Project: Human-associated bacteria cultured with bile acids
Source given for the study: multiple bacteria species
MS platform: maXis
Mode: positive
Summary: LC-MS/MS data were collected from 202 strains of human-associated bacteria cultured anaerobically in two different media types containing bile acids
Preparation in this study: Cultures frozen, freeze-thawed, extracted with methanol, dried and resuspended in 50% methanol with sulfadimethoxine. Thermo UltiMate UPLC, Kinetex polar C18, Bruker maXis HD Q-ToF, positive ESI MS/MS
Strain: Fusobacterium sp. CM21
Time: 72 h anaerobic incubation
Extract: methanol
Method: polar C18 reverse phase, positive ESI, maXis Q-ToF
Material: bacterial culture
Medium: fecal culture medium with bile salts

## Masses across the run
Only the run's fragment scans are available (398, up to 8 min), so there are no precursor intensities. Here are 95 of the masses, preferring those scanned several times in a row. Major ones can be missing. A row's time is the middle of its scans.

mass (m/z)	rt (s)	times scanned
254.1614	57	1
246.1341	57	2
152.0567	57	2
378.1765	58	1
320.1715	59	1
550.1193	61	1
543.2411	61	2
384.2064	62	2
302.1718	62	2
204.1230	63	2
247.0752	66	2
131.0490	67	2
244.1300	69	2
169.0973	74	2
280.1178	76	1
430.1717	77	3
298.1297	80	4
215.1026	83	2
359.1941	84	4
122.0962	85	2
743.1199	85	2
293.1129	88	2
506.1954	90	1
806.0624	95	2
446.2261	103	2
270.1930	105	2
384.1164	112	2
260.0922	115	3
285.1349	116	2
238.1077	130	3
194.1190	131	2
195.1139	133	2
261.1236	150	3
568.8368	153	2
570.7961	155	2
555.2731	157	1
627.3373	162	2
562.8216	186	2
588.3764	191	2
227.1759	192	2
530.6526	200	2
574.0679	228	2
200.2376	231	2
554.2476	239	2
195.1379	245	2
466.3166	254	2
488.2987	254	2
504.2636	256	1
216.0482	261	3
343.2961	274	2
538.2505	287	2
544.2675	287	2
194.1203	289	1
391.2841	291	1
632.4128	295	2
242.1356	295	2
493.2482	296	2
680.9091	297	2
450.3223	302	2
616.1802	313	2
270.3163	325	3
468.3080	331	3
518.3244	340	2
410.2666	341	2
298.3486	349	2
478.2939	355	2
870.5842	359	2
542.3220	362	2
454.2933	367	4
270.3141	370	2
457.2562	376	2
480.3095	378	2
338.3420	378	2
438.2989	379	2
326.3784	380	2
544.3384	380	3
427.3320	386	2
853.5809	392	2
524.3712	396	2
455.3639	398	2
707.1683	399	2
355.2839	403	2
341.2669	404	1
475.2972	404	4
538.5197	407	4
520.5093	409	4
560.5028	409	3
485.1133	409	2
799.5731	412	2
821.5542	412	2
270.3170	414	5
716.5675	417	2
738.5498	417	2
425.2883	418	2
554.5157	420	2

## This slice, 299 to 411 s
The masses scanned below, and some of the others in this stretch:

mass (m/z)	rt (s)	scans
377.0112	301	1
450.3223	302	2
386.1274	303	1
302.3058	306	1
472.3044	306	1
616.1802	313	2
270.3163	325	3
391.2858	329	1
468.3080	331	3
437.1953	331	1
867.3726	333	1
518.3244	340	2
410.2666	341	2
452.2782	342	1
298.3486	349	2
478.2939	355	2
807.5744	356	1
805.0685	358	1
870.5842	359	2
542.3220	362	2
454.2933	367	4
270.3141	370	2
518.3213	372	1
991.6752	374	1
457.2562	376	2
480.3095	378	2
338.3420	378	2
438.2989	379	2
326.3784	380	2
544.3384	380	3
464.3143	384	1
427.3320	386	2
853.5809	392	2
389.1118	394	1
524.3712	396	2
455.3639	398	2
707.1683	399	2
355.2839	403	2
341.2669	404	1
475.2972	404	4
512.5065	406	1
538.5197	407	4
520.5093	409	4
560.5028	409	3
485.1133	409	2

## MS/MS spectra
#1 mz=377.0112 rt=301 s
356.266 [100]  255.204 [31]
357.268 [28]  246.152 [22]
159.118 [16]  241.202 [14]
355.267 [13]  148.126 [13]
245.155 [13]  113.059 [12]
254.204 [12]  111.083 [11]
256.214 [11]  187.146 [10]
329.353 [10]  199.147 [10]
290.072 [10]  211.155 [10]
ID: By mass alone: 113.059 C6H9O2+. No formula scored well. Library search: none.

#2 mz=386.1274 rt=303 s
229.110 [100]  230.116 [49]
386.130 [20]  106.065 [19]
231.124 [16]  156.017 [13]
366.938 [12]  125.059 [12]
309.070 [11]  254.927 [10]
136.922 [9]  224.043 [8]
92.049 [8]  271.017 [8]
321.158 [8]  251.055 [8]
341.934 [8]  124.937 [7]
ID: C18H20N5O3S+; most likely C18H19N5O3S as [M+H]+. No structure assigned. This scan alone may not settle the call.
Peaks: 92.049 C6H6N+; 106.065 C7H8N+; 125.059 C7H9O2+; 229.110 C14H15NO2+•; 231.124 C12H15N4O+; 271.017 C13H7N2O3S+; 309.070 C17H13N2O2S+; 386.130 precursor

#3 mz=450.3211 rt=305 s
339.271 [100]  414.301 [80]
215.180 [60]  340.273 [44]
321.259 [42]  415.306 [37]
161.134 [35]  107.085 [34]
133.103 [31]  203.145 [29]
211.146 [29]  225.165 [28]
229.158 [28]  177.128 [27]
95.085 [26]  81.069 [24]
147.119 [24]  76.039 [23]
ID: Ion formula C26H44NO5+; adduct and structure open.

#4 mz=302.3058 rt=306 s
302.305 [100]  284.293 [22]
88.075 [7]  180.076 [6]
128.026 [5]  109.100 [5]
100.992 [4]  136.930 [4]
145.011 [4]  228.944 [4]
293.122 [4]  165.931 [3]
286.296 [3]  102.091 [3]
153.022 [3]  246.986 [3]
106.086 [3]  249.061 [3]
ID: C18H40NO2+; most likely C18H39NO2 as [M+H]+. No structure assigned.

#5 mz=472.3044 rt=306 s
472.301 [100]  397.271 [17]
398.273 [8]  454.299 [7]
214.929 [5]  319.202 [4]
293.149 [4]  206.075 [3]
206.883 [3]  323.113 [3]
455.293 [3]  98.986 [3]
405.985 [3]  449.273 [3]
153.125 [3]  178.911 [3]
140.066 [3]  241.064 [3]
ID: Tentatively glycodeoxycholic acid, CC(CCC(=O)NCC(=O)O)C1CCC2C3CCC4CC(O)CCC4(C)C3CC(O)C12C or a related isomer (C26H43NO5, [M+Na]+).

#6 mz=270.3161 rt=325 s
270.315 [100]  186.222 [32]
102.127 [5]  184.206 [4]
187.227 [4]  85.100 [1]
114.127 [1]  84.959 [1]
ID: Ion formula C18H40N+; adduct and structure open. Class: Organonitrogen compounds.
Peaks: 85.100 C6H13+; 102.127 C6H16N+; 184.206 C12H26N+; 186.222 C12H28N+; 270.315 precursor

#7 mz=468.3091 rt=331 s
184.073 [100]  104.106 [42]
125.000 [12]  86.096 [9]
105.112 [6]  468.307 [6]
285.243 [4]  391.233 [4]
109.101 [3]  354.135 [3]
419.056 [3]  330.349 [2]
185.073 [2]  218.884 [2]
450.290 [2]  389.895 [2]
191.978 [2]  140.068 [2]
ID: [M+H]+ of LPC 14:0, C22H46NO7P (rule-based lipid annotation).
Peaks: 86.096 C5H12N+; 104.106 C5H14NO+; 125.000 C2H6O4P+; 184.073 C5H15NO4P+; 285.243 C17H33O3+; 468.307 precursor

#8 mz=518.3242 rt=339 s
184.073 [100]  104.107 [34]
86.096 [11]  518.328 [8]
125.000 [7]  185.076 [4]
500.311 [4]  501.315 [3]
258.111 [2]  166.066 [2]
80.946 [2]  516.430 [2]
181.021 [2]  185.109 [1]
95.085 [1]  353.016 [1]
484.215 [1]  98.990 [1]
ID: Level 3: LPC 18:3 | C26H48NO7P | [M+H]+. The chain is known only by its carbons and double bonds.
Peaks: 86.096 C5H12N+; 104.107 C5H14NO+; 125.000 C2H6O4P+; 184.073 C5H15NO4P+; 518.328 precursor

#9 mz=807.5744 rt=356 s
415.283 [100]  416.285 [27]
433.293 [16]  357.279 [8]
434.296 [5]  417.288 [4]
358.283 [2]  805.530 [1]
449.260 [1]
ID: Ion formula C48H80NaO8+; adduct and structure open. Class: Steroids and steroid derivatives.
Peaks: 357.279 C24H37O2+; 433.293 C24H42NaO5+

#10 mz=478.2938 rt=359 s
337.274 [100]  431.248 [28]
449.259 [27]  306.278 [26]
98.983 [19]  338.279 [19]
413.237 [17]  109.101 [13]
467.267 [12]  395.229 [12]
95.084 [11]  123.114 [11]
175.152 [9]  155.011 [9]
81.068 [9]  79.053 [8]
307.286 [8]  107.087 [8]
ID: LPE 18:2, C23H44NO7P, [M+H]+; lysophosphatidylethanolamine by its class-specific fragments. The chain is known only by its carbons and double bonds.
Peaks: 79.053 C6H7+; 98.983 H4O4P+; 109.101 C8H13+; 155.011 C3H8O5P+; 306.278 C20H36NO+; 337.274 C21H37O3+

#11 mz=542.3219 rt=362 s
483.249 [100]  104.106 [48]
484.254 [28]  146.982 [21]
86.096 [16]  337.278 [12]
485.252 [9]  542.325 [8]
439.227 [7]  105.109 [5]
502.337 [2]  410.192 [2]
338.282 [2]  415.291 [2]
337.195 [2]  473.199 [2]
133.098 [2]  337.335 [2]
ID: C26H50NNaO7P+; most likely C26H50NO7P as [M+Na]+. No structure assigned. Class: Glycerophospholipids.
Peaks: 86.096 C5H12N+; 104.106 C5H14NO+; 146.982 C2H5NaO4P+; 483.249 C23H41NaO7P+

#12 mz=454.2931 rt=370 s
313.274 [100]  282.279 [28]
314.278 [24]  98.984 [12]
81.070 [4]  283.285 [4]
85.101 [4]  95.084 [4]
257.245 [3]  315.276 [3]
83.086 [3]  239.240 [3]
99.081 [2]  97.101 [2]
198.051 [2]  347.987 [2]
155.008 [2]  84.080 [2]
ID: [M+H]+ of LPE 16:0, C21H44NO7P (rule-based lipid annotation). Branching and the place of the chain on the backbone are not determined.
Peaks: 81.070 C6H9+; 98.984 H4O4P+; 282.279 C18H36NO+; 313.274 C19H37O3+

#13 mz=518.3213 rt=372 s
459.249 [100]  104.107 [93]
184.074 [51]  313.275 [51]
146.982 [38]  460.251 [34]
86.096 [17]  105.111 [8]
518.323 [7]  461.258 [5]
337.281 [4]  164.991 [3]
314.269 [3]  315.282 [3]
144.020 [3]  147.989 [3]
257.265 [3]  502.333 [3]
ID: Level 3: C24H50NO7P | [M+Na]+ | LPC 16:0 or isomer. Belongs to lysophosphatidylcholine.
Peaks: 86.096 C5H12N+; 104.107 C5H14NO+; 146.982 C2H5NaO4P+; 459.249 C21H41NaO7P+; 518.323 precursor

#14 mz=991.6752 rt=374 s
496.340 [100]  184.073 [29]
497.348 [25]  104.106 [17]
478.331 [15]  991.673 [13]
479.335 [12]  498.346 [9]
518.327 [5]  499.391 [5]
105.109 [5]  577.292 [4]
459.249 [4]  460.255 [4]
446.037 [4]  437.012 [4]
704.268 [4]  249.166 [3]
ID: Elutes with scan 13, and the two masses fit one molecule, C24H50NO7P, as [M+Na]+ there and [2M+H]+ here. The ion is then C48H101N2O14P2+.
Peaks: 104.106 C5H14NO+; 184.073 C5H15NO4P+; 460.255 C22H38NO9+; 479.335 C28H47O6+; 518.327 C33H44NO4+; 577.292 C24H51O11P2+; 991.673 precursor

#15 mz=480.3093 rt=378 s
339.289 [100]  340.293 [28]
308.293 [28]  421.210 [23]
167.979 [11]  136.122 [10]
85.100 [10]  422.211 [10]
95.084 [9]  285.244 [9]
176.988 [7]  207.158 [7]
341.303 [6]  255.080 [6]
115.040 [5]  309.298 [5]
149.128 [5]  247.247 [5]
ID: LPE 18:1, C23H46NO7P, [M+H]+; lysophosphatidylethanolamine by its class-specific fragments. Double-bond position and branching are not determined.
Peaks: 85.100 C6H13+; 115.040 C5H7O3+; 339.289 C21H39O3+; 341.303 C21H41O3+

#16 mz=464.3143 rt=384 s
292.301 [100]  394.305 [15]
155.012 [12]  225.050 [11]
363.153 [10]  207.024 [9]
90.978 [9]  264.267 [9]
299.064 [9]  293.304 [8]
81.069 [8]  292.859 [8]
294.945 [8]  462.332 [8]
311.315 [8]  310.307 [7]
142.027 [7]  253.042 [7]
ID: Ion formula C23H47NO6P+; adduct and structure open. Class: Glycerophospholipids.
Peaks: 81.069 C6H9+; 142.027 C2H9NO4P+; 292.301 C20H38N+

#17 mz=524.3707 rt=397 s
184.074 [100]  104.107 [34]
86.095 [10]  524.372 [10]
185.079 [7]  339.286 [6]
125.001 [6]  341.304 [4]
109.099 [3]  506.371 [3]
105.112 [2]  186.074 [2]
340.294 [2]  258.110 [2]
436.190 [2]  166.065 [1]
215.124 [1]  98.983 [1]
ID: Fragments are those of a lysophosphatidylcholine. Mass fits LPC 18:0, C26H54NO7P, as [M+H]+. Branching and the place of the chain on the backbone are not determined.
Peaks: 86.095 C5H12N+; 104.107 C5H14NO+; 184.074 C5H15NO4P+; 341.304 C21H41O3+; 524.372 precursor

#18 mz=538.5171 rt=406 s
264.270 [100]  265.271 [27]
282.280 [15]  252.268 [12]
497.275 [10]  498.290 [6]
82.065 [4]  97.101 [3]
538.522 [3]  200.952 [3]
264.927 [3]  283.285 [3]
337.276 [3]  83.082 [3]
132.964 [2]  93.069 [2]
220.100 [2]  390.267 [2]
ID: Lipid: Cer 18:1;O2/16:0 (C34H67NO3, [M+H]+).
Peaks: 252.268 C17H34N+; 538.522 precursor

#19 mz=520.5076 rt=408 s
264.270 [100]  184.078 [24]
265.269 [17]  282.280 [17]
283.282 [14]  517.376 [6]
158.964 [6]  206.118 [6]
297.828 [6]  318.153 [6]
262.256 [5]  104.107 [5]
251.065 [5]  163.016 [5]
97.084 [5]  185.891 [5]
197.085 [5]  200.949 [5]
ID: Appears at about the same time as scan 18, and together they fit one molecule, C34H67NO3, as [M+H]+ there and [M+H-H2O]+ here. Cer 18:1;O2/16:0, C34H67NO3, [M+H-H2O]+; ceramide by its class-specific fragments.

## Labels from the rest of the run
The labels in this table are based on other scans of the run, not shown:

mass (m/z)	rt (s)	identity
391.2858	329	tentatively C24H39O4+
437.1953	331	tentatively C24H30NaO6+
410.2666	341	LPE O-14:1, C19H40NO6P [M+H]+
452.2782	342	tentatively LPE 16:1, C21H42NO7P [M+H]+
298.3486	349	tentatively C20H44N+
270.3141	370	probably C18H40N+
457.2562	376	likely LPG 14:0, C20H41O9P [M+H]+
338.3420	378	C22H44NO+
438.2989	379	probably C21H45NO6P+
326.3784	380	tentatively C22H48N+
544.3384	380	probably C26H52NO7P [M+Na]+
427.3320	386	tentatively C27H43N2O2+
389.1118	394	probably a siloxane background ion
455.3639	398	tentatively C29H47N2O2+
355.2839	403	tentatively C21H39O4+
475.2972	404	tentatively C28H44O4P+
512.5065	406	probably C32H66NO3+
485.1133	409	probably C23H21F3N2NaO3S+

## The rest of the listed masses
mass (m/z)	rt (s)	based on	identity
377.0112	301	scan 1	unassigned
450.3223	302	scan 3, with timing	probably [M+H]+ of the molecule that gives 472.3044 (tentatively glycodeoxycholic acid or an isomer)
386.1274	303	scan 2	probably C18H19N5O3S [M+H]+
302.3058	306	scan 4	probably C18H39NO2 [M+H]+
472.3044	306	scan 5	tentatively glycodeoxycholic acid or an isomer, C26H43NO5 [M+Na]+
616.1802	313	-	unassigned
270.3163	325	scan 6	C18H40N+
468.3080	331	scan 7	LPC 14:0, C22H46NO7P [M+H]+
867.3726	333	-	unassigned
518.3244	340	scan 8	LPC 18:3, C26H48NO7P [M+H]+
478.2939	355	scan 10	LPE 18:2, C23H44NO7P [M+H]+
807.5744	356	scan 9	C48H80NaO8+
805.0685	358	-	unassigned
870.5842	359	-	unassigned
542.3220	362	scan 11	probably C26H50NO7P [M+Na]+
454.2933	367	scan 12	LPE 16:0, C21H44NO7P [M+H]+
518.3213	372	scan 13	tentatively LPC 16:0 or an isomer, C24H50NO7P [M+Na]+
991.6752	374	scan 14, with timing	probably [2M+H]+ of the molecule that gives 518.3213 (tentatively LPC 16:0 or an isomer)
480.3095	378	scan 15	LPE 18:1, C23H46NO7P [M+H]+
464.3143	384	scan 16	C23H47NO6P+
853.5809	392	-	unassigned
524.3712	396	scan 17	LPC 18:0, C26H54NO7P [M+H]+
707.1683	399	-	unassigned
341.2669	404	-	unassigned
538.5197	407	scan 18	Cer 18:1;O2/16:0, C34H67NO3 [M+H]+
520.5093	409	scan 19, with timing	probably [M+H-H2O]+ of the molecule that gives 538.5197 (Cer 18:1;O2/16:0)
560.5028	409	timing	probably [M+Na]+ of the molecule that gives 538.5197 (Cer 18:1;O2/16:0)

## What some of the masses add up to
- At 306 s, 2 masses probably come from one molecule, tentatively glycodeoxycholic acid or an isomer (C26H43NO5): 472.3044 [M+Na]+ and 450.3223 [M+H]+.
- At 372 s, 2 masses probably come from one molecule, tentatively LPC 16:0 or an isomer (C24H50NO7P): 518.3213 [M+Na]+ and 991.6752 [2M+H]+.
- At 407 s, 3 masses probably come from one molecule, Cer 18:1;O2/16:0 (C34H67NO3): 538.5197 [M+H]+, 560.5028 [M+Na]+ and 520.5093 [M+H-H2O]+.